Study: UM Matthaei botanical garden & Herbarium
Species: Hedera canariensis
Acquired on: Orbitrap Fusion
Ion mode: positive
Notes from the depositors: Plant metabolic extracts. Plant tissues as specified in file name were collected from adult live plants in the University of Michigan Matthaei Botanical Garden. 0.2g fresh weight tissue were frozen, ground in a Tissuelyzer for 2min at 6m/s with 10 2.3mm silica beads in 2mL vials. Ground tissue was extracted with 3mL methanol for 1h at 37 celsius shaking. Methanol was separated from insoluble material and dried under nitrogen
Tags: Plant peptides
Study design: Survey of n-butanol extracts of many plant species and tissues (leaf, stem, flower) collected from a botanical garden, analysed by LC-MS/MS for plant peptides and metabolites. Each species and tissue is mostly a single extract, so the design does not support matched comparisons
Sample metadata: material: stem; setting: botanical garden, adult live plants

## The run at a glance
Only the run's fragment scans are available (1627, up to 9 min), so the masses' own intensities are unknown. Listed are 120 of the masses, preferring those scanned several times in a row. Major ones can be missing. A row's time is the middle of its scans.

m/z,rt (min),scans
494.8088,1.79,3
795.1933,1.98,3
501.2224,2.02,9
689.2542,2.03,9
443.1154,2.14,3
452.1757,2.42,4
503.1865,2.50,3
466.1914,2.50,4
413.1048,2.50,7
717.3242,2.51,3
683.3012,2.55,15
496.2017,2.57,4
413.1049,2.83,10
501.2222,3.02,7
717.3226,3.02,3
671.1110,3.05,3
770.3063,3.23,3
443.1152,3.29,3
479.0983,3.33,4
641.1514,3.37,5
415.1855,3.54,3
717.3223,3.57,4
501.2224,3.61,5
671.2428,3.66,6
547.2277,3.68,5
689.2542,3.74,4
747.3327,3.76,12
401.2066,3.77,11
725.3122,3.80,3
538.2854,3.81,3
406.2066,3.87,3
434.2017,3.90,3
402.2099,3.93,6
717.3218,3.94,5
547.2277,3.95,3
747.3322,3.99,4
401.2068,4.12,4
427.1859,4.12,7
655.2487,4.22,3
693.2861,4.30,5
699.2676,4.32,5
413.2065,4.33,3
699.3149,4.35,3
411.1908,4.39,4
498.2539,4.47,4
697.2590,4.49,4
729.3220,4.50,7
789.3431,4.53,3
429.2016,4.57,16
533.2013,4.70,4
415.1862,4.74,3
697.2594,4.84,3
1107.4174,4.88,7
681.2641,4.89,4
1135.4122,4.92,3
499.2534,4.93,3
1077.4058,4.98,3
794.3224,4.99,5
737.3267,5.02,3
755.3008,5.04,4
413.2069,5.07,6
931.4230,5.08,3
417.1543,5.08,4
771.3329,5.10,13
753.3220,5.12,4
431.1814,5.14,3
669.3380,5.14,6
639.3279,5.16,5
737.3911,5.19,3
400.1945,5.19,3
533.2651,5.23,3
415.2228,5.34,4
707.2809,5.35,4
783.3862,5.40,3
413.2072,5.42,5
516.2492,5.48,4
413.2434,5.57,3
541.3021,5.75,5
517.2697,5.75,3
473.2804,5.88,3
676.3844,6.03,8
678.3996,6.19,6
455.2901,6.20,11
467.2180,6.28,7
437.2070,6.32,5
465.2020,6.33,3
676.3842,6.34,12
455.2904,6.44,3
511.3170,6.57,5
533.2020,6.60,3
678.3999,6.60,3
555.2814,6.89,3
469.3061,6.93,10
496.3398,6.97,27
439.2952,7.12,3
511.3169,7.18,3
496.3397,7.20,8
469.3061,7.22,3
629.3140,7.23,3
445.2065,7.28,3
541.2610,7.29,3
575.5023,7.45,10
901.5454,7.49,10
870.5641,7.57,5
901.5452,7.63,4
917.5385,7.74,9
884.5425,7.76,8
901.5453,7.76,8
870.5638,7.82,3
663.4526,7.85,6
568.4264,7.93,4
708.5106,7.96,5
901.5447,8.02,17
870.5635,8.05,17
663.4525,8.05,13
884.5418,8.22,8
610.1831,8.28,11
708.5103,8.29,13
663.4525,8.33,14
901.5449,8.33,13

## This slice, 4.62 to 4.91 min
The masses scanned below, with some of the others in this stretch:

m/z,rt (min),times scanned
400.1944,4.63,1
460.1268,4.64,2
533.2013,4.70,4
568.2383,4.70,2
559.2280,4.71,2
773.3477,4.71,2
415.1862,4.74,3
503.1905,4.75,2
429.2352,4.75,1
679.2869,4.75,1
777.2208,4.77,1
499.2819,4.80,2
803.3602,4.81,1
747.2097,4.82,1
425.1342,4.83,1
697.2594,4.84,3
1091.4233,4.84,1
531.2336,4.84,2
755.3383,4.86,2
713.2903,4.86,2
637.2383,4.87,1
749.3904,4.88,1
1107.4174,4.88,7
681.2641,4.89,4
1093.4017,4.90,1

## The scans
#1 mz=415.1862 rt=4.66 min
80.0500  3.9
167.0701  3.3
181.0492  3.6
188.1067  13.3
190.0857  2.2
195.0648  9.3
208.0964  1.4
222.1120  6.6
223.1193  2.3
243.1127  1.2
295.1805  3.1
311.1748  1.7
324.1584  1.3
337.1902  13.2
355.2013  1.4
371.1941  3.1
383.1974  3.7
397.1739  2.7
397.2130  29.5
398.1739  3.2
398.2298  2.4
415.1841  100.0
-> Tentative composition C22H27N2O6+. Confidence 0.85.
Fragment ions: 80.0500: C5H6N+ | 167.0701: C9H11O3+ | 181.0492: C9H9O4+ | 188.1067: C12H14NO+ | 190.0857: C11H12NO2+ | 195.0648: C10H11O4+ | 208.0964: C11H14NO3+ | 222.1120: C12H16NO3+ | 243.1127: C14H15N2O2+ | 295.1805: C19H23N2O+ | 311.1748: C19H23N2O2+ | 324.1584: C20H22NO3+ (C2H5NO3 lost) | 337.1902: C21H25N2O2+ (CH2O4 lost) | 415.1841: precursor

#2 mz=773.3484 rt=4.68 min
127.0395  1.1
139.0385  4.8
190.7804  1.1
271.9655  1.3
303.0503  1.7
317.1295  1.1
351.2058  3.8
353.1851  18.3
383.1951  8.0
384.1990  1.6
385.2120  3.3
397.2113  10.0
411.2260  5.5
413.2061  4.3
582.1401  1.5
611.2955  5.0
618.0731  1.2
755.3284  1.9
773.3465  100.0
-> Losses from the precursor: C6H10O5 to 611.2955. Small ions: 139.0385 C7H7O3+.

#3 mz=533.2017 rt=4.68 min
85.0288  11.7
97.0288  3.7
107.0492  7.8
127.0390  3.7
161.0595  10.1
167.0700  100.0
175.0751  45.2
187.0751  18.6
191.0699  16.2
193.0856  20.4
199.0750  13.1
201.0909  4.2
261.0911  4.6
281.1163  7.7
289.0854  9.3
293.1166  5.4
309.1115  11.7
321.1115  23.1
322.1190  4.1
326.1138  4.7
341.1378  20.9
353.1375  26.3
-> [M+H-H2O]+ of C27H34O12; a weak lead is COc1cc(C2Oc3c(OC)cc(C=CCO)cc3C2COC2OC(CO)C(O)C(O)C2O)cc(OC)c1O or something close to it. Confidence 0.52.
Fragment ions: 85.0288: C4H5O2+ | 107.0492: C7H7O+ | 161.0595: C10H9O2+ | 167.0700: C9H11O3+ | 175.0751: C11H11O2+ | 187.0751: C12H11O2+ | 191.0699: C11H11O3+ | 193.0856: C11H13O3+ | 199.0750: C13H11O2+ | 201.0909: C13H13O2+ | 261.0911: C18H13O2+ | 281.1163: C18H17O3+ | 289.0854: C19H13O3+ | 293.1166: C19H17O3+ | 309.1115: C19H17O4+ | 321.1115: C20H17O4+ | 341.1378: C20H21O5+ | 353.1375: C21H21O5+

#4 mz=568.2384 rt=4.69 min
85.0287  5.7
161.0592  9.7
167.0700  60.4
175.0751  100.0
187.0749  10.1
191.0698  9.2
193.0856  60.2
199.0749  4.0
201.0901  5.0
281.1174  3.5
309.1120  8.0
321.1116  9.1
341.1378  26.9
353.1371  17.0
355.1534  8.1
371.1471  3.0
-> Elutes with scan 3, and together they fit one molecule, C27H34O12, as [M+H-H2O]+ there and [M+NH4]+ here. [M+NH4]+ of C27H34O12; a weak lead is COc1cc(C2Oc3c(OC)cc(C=CCO)cc3C2COC2OC(CO)C(O)C(O)C2O)cc(OC)c1O or something close to it. Confidence 0.52.
Fragment ions: 85.0287: C4H5O2+ | 161.0592: C10H9O2+ | 167.0700: C9H11O3+ | 175.0751: C11H11O2+ | 187.0749: C12H11O2+ | 191.0698: C11H11O3+ | 193.0856: C11H13O3+ | 199.0749: C13H11O2+ | 201.0901: C13H13O2+ | 309.1120: C19H17O4+ | 341.1378: C20H21O5+ | 355.1534: C21H23O5+

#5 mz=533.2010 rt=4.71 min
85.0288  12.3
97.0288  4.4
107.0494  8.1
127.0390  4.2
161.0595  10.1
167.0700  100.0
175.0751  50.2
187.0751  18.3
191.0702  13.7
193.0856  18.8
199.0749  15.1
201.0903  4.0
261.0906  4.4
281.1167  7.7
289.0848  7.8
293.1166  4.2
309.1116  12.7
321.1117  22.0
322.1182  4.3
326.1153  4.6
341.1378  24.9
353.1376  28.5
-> [M+H-H2O]+ of C27H34O12; a weak lead is COc1cc(C2Oc3c(OC)cc(C=CCO)cc3C2COC2OC(CO)C(O)C(O)C2O)cc(OC)c1O or something close to it. Confidence 0.52. Class: 2-arylbenzofuran flavonoids.
Fragment ions: 85.0288: C4H5O2+ | 97.0288: C5H5O2+ | 107.0494: C7H7O+ | 127.0390: C6H7O3+ | 161.0595: C10H9O2+ | 167.0700: C9H11O3+ | 175.0751: C11H11O2+ | 187.0751: C12H11O2+ | 191.0702: C11H11O3+ | 193.0856: C11H13O3+ | 199.0749: C13H11O2+ | 261.0906: C18H13O2+ | 281.1167: C18H17O3+ | 289.0848: C19H13O3+ | 293.1166: C19H17O3+ | 309.1116: C19H17O4+ | 321.1117: C20H17O4+ | 341.1378: C20H21O5+ | 353.1376: C21H21O5+

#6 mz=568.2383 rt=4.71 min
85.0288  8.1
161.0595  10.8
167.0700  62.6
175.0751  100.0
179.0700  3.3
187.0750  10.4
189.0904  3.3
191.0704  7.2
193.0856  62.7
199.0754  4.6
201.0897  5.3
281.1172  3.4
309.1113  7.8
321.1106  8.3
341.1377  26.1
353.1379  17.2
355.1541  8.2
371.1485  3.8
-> Appears at about the same time as scan 3, and the two masses fit one molecule, C27H34O12, as [M+H-H2O]+ there and [M+NH4]+ here. [M+NH4]+ of C27H34O12; a weak lead is COc1cc(C2Oc3c(OC)cc(C=CCO)cc3C2COC2OC(CO)C(O)C(O)C2O)cc(OC)c1O or something close to it. Confidence 0.52. Class: 2-arylbenzofuran flavonoids.
Fragment ions: 85.0288: C4H5O2+ | 161.0595: C10H9O2+ | 167.0700: C9H11O3+ | 175.0751: C11H11O2+ | 187.0750: C12H11O2+ | 191.0704: C11H11O3+ | 193.0856: C11H13O3+ | 199.0754: C13H11O2+ | 309.1113: C19H17O4+ | 341.1377: C20H21O5+ | 355.1541: C21H23O5+

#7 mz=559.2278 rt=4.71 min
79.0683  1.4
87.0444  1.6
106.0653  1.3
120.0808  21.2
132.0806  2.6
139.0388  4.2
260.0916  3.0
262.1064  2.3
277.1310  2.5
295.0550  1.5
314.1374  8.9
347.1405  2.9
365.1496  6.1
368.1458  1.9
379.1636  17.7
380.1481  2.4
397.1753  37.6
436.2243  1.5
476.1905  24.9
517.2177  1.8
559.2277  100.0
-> Ion C28H35N2O10+, likely [M+H]+ of C28H34N2O10; structure open. Confidence 0.94.
Fragment ions: 87.0444: C4H7O2+ | 120.0808: C8H10N+ | 132.0806: C9H10N+ | 139.0388: C7H7O3+ | 260.0916: C14H14NO4+ | 262.1064: C14H16NO4+ | 314.1374: C18H20NO4+ | 365.1496: C21H21N2O4+ | 380.1481: C22H22NO5+ | 397.1753: C22H25N2O5+ | 476.1905: C24H30NO9+ (C4H5NO lost) | 517.2177: C26H33N2O9+ (C2H2O lost) | 559.2277: precursor

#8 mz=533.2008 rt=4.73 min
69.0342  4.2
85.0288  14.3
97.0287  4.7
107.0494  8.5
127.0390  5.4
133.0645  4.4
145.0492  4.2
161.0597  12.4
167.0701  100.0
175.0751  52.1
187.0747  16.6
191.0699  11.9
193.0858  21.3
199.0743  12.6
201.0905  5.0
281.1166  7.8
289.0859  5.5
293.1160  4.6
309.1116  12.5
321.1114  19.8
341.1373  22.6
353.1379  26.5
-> [M+H-H2O]+ of C27H34O12; a weak lead is COc1cc(C2Oc3c(OC)cc(C=CCO)cc3C2COC2OC(CO)C(O)C(O)C2O)cc(OC)c1O or something close to it. Confidence 0.52.
Fragment ions: 69.0342: C4H5O+ | 85.0288: C4H5O2+ | 97.0287: C5H5O2+ | 107.0494: C7H7O+ | 127.0390: C6H7O3+ | 133.0645: C9H9O+ | 145.0492: C6H9O4+ | 161.0597: C10H9O2+ | 167.0701: C9H11O3+ | 175.0751: C11H11O2+ | 187.0747: C12H11O2+ | 191.0699: C11H11O3+ | 193.0858: C11H13O3+ | 199.0743: C13H11O2+ | 201.0905: C13H13O2+ | 281.1166: C18H17O3+ | 289.0859: C19H13O3+ | 293.1160: C19H17O3+ | 309.1116: C19H17O4+ | 321.1114: C20H17O4+ | 341.1373: C20H21O5+ | 353.1379: C21H21O5+

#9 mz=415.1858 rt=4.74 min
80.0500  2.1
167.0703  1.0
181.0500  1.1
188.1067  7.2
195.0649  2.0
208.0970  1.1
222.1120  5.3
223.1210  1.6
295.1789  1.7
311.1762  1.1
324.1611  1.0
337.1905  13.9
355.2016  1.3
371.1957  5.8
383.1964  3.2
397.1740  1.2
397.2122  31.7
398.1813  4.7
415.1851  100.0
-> Tentative composition C22H27N2O6+.

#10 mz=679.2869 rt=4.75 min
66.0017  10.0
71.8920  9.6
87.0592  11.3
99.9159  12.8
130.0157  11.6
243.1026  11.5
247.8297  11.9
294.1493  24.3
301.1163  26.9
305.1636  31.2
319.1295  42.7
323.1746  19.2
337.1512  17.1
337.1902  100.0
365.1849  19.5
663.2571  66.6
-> Tentative composition C35H41N4O10+. The selected precursor is its M+2 isotope peak. Confidence 0.56.

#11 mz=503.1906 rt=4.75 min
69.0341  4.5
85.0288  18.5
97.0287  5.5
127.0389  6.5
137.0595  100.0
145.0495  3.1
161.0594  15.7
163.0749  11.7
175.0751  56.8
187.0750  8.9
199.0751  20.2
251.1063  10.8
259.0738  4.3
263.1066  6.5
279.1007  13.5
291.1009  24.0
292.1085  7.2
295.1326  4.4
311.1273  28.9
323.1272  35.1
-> The ion is C26H31O10+. Confidence 1.00.
Fragment ions: 69.0341: C4H5O+ | 85.0288: C4H5O2+ | 97.0287: C5H5O2+ | 127.0389: C6H7O3+ | 137.0595: C8H9O2+ | 161.0594: C10H9O2+ | 163.0749: C10H11O2+ | 175.0751: C11H11O2+ | 187.0750: C12H11O2+ | 199.0751: C13H11O2+ | 251.1063: C17H15O2+ | 263.1066: C18H15O2+ | 279.1007: C18H15O3+ | 291.1009: C19H15O3+ | 295.1326: C19H19O3+ | 311.1273: C19H19O4+ | 323.1272: C20H19O4+

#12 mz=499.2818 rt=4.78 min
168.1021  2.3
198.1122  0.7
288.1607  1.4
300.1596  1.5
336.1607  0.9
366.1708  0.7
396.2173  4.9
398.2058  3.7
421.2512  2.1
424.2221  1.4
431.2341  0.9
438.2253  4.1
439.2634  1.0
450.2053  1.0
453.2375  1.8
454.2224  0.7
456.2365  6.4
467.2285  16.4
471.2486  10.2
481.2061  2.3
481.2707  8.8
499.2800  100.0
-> Losses from the precursor: H2O to 481.2707. Small ions: 168.1021 C9H14NO2+.

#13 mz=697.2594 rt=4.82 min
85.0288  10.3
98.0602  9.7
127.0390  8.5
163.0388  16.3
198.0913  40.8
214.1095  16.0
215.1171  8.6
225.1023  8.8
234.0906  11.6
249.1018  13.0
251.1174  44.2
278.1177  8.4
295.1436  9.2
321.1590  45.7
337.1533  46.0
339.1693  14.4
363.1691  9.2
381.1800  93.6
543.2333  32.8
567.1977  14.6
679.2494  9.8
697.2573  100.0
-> Tentative composition C35H41N2O13+. Confidence 0.63.
Fragment ions: 85.0288: C4H5O2+ | 98.0602: C5H8NO+ | 127.0390: C6H7O3+ | 163.0388: C9H7O3+ | 198.0913: C13H12NO+ | 214.1095: C13H14N2O+• | 215.1171: C13H15N2O+ | 225.1023: C14H13N2O+ | 234.0906: C16H12NO+ | 249.1018: C16H13N2O+ | 251.1174: C16H15N2O+ | 278.1177: C18H16NO2+ | 295.1436: C18H19N2O2+ | 321.1590: C20H21N2O2+ | 337.1533: C20H21N2O3+ | 339.1693: C20H23N2O3+ | 363.1691: C22H23N2O3+ | 381.1800: C22H25N2O4+ | 543.2333: C28H35N2O9+ | 567.1977: C29H31N2O10+ | 679.2494: C35H39N2O12+ (H2O lost) | 697.2573: precursor

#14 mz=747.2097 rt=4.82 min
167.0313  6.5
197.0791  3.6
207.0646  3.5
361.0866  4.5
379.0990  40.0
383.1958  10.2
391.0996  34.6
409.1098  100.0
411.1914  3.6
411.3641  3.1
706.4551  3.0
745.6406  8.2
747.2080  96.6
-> [M+Na]+ of C33H40O18; a weak lead is Arillanin A, COc1cc(C=CC(=O)OC2C(O)C(CO)OC2(CO)OC2OC(COC(=O)C=Cc3cc(OC)c(O)c(OC)c3)C(O)C(O)C2O)ccc1O or something close to it. Confidence 0.52. Class: Cinnamic acids and derivatives.
Fragment ions: 167.0313: C6H8NaO4+ | 379.0990: C16H20NaO9+ | 391.0996: C17H20NaO9+ | 409.1098: C17H22NaO10+ | 747.2080: precursor
Chance of each structure for C33H40O18 [M+Na]+: Arillanin A, COc1cc(C=CC(=O)OC2C(O)C(CO)OC2(CO)OC2OC(COC(=O)C=Cc3cc(OC)c(O)c(OC)c3)C(O)C(O)C2O)ccc1O 0.27 | COc1cc(C=CC(=O)OCC2OC(OC3(CO)OC(CO)C(O)C3OC(=O)C=Cc3cc(OC)c(O)c(OC)c3)C(O)C(O)C2O)ccc1O 0.13 | COc1cc(C=CC(=O)OCC2OC(CO)(OC3OC(CO)C(O)C(OC(=O)C=Cc4cc(OC)c(O)c(OC)c4)C3O)C(O)C2O)ccc1O 0.06 | COc1cc(C=CC(=O)OC2C(O)C(CO)OC(OC3(CO)OC(COC(=O)C=Cc4cc(OC)c(O)c(OC)c4)C(O)C3O)C2O)ccc1O 0.05 | something else 0.49

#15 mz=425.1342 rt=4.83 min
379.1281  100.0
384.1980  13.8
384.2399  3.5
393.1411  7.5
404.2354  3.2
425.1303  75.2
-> Tentative formulas, best first: C22H21N2O7+ 0.49. Losses from the precursor: CH2O2 to 379.1281.

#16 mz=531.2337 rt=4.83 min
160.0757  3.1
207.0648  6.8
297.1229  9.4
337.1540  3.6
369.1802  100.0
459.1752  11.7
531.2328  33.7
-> Ion C27H35N2O9+, likely [M+H]+ of C27H34N2O9; structure open. Confidence 0.98.
Fragment ions: 207.0648: C11H11O4+ | 297.1229: C17H17N2O3+ | 369.1802: C21H25N2O4+ | 459.1752: C23H27N2O8+ (C4H8O lost) | 531.2328: precursor
Chance of each structure for C27H34N2O9 [M+H]+: Glabratine, C=CC(CO)C1CC2c3[nH]c4cccc(OC5OC(CO)C(O)C(O)C5O)c4c3CCN2C=C1C(=O)OC 0.34 | something else 0.66

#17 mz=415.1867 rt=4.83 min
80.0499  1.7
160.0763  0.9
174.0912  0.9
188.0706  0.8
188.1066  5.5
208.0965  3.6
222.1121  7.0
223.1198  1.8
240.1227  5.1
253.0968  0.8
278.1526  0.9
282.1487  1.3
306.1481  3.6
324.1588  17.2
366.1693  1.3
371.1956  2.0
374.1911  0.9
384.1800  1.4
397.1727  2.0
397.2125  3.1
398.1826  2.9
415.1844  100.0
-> Tentative formulas, best first: C22H27N2O6+ 0.17.

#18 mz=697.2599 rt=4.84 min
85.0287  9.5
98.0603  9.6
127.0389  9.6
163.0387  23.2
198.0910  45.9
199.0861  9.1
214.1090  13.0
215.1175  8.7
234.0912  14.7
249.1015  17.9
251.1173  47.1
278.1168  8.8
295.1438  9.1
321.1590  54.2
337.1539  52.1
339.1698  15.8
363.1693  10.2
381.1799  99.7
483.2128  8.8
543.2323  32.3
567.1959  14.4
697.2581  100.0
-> Tentative composition C35H41N2O13+. Confidence 0.63.
Fragment ions: 85.0287: C4H5O2+ | 98.0603: C5H8NO+ | 127.0389: C6H7O3+ | 163.0387: C9H7O3+ | 198.0910: C13H12NO+ | 199.0861: C12H11N2O+ | 214.1090: C13H14N2O+• | 215.1175: C13H15N2O+ | 234.0912: C16H12NO+ | 249.1015: C16H13N2O+ | 251.1173: C16H15N2O+ | 278.1168: C18H16NO2+ | 295.1438: C18H19N2O2+ | 321.1590: C20H21N2O2+ | 337.1539: C20H21N2O3+ | 339.1698: C20H23N2O3+ | 363.1693: C22H23N2O3+ | 381.1799: C22H25N2O4+ | 483.2128: C26H31N2O7+ | 543.2323: C28H35N2O9+ | 567.1959: C29H31N2O10+ | 697.2581: precursor

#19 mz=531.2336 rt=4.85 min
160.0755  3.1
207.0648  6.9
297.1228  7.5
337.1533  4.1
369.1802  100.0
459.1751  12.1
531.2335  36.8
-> Ion C27H35N2O9+, likely [M+H]+ of C27H34N2O9; structure open. Confidence 0.98.
Fragment ions: 207.0648: C11H11O4+ | 297.1228: C17H17N2O3+ | 337.1533: C20H21N2O3+ | 369.1802: C21H25N2O4+ | 459.1751: C23H27N2O8+ (C4H8O lost) | 531.2335: precursor
Chance of each structure for C27H34N2O9 [M+H]+: Glabratine, C=CC(CO)C1CC2c3[nH]c4cccc(OC5OC(CO)C(O)C(O)C5O)c4c3CCN2C=C1C(=O)OC 0.34 | something else 0.66

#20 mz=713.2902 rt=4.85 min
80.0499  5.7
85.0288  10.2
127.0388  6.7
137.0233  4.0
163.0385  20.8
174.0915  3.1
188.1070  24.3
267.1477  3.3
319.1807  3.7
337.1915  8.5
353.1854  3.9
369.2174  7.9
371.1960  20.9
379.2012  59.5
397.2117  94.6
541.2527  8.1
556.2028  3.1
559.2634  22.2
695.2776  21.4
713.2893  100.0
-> Tentative formulas, best first: C36H44F2N4O7P+ 0.57; C36H45N2O13+ 0.39. The first would be C36H43F2N4O7P as [M+H]+. Under C36H44F2N4O7P+: assigned product ions: 695.2776 C36H42F2N4O6P+, 371.1960 C21H27N2O4+, 353.1854 C21H25N2O3+, 137.0233 C7H5O3+, 127.0388 C6H7O3+, 85.0288 C4H5O2+.

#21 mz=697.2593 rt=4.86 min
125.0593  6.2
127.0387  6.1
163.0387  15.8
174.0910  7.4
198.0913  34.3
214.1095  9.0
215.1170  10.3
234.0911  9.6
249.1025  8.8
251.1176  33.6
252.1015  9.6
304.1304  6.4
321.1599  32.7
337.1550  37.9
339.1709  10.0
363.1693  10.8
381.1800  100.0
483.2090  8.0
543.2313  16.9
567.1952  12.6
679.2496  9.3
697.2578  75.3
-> Tentative composition C35H41N2O13+. Confidence 0.63.
Fragment ions: 125.0593: C7H9O2+ | 127.0387: C6H7O3+ | 163.0387: C9H7O3+ | 174.0910: C11H12NO+ | 198.0913: C13H12NO+ | 215.1170: C13H15N2O+ | 234.0911: C16H12NO+ | 249.1025: C16H13N2O+ | 251.1176: C16H15N2O+ | 252.1015: C16H14NO2+ | 321.1599: C20H21N2O2+ | 337.1550: C20H21N2O3+ | 339.1709: C20H23N2O3+ | 363.1693: C22H23N2O3+ | 381.1800: C22H25N2O4+ | 567.1952: C29H31N2O10+ | 679.2496: C35H39N2O12+ (H2O lost) | 697.2578: precursor

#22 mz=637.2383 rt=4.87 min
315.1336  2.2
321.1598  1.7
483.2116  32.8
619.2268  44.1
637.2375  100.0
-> Tentative formulas, best first: C33H37N2O11+ 0.64. The first would be C33H36N2O11 as [M+H]+. Under C33H37N2O11+: assigned product ions: 619.2268 C33H35N2O10+, 483.2116 C26H31N2O7+, 315.1336 C17H19N2O4+. Losses from the precursor: H2O to 619.2268.

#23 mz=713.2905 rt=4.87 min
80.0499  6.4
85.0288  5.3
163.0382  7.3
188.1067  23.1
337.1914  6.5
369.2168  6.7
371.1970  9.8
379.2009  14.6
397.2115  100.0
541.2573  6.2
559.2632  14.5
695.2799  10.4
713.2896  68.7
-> Best formula C36H43F2N4O7P as [M+H]+; not identified further.
Fragment ions: 85.0288: C4H5O2+ | 188.1067: C12H14NO+ | 369.2168: C22H29N2O3+ | 397.2115: C23H29N2O4+ | 695.2799: C36H42F2N4O6P+ (H2O lost) | 713.2896: precursor

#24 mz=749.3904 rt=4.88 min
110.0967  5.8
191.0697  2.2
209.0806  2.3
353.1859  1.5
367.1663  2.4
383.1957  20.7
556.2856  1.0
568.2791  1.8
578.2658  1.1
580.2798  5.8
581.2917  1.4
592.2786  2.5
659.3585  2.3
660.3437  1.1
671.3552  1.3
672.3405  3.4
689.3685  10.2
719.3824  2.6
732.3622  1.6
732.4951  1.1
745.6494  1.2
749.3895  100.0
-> Tentative formulas, best first: C44H53N4O7+ 0.24. Losses from the precursor: C2H4O2 to 689.3685. Small ions: 110.0967 C7H12N+.

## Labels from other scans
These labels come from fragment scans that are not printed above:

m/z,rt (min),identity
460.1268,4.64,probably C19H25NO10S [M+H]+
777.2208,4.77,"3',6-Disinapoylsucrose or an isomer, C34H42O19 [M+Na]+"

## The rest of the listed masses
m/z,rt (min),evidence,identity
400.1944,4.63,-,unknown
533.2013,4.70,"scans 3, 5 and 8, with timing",probably [M+H-H2O]+ of the molecule that gives 568.2383 (C27H34O12)
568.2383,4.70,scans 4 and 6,"tentatively COc1cc(C2Oc3c(OC)cc(C=CCO)cc3C2COC2OC(CO)C(O)C(O)C2O)cc(OC)c1O or an isomer, C27H34O12 [M+NH4]+"
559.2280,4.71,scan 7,probably C28H34N2O10 [M+H]+
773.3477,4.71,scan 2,unknown
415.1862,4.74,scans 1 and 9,tentatively C22H27N2O6+
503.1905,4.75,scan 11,C26H31O10+
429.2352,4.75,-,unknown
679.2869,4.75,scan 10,perhaps an isotope peak of C35H41N4O10+
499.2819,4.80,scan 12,unknown
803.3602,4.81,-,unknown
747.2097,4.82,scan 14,"tentatively Arillanin A or an isomer, C33H40O18 [M+Na]+"
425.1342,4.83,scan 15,unknown
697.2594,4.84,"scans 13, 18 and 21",tentatively C35H41N2O13+
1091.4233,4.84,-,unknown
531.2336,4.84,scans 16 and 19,probably C27H34N2O9 [M+H]+
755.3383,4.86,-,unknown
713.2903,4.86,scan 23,probably C36H43F2N4O7P [M+H]+
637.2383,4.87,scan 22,unknown
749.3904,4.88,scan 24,unknown
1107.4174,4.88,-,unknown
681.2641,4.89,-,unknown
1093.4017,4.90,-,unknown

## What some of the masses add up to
- At 4.70 min, 2 masses probably come from one molecule, tentatively COc1cc(C2Oc3c(OC)cc(C=CCO)cc3C2COC2OC(CO)C(O)C(O)C2O)cc(OC)c1O or an isomer (C27H34O12): 568.2383 [M+NH4]+ and 533.2013 [M+H-H2O]+.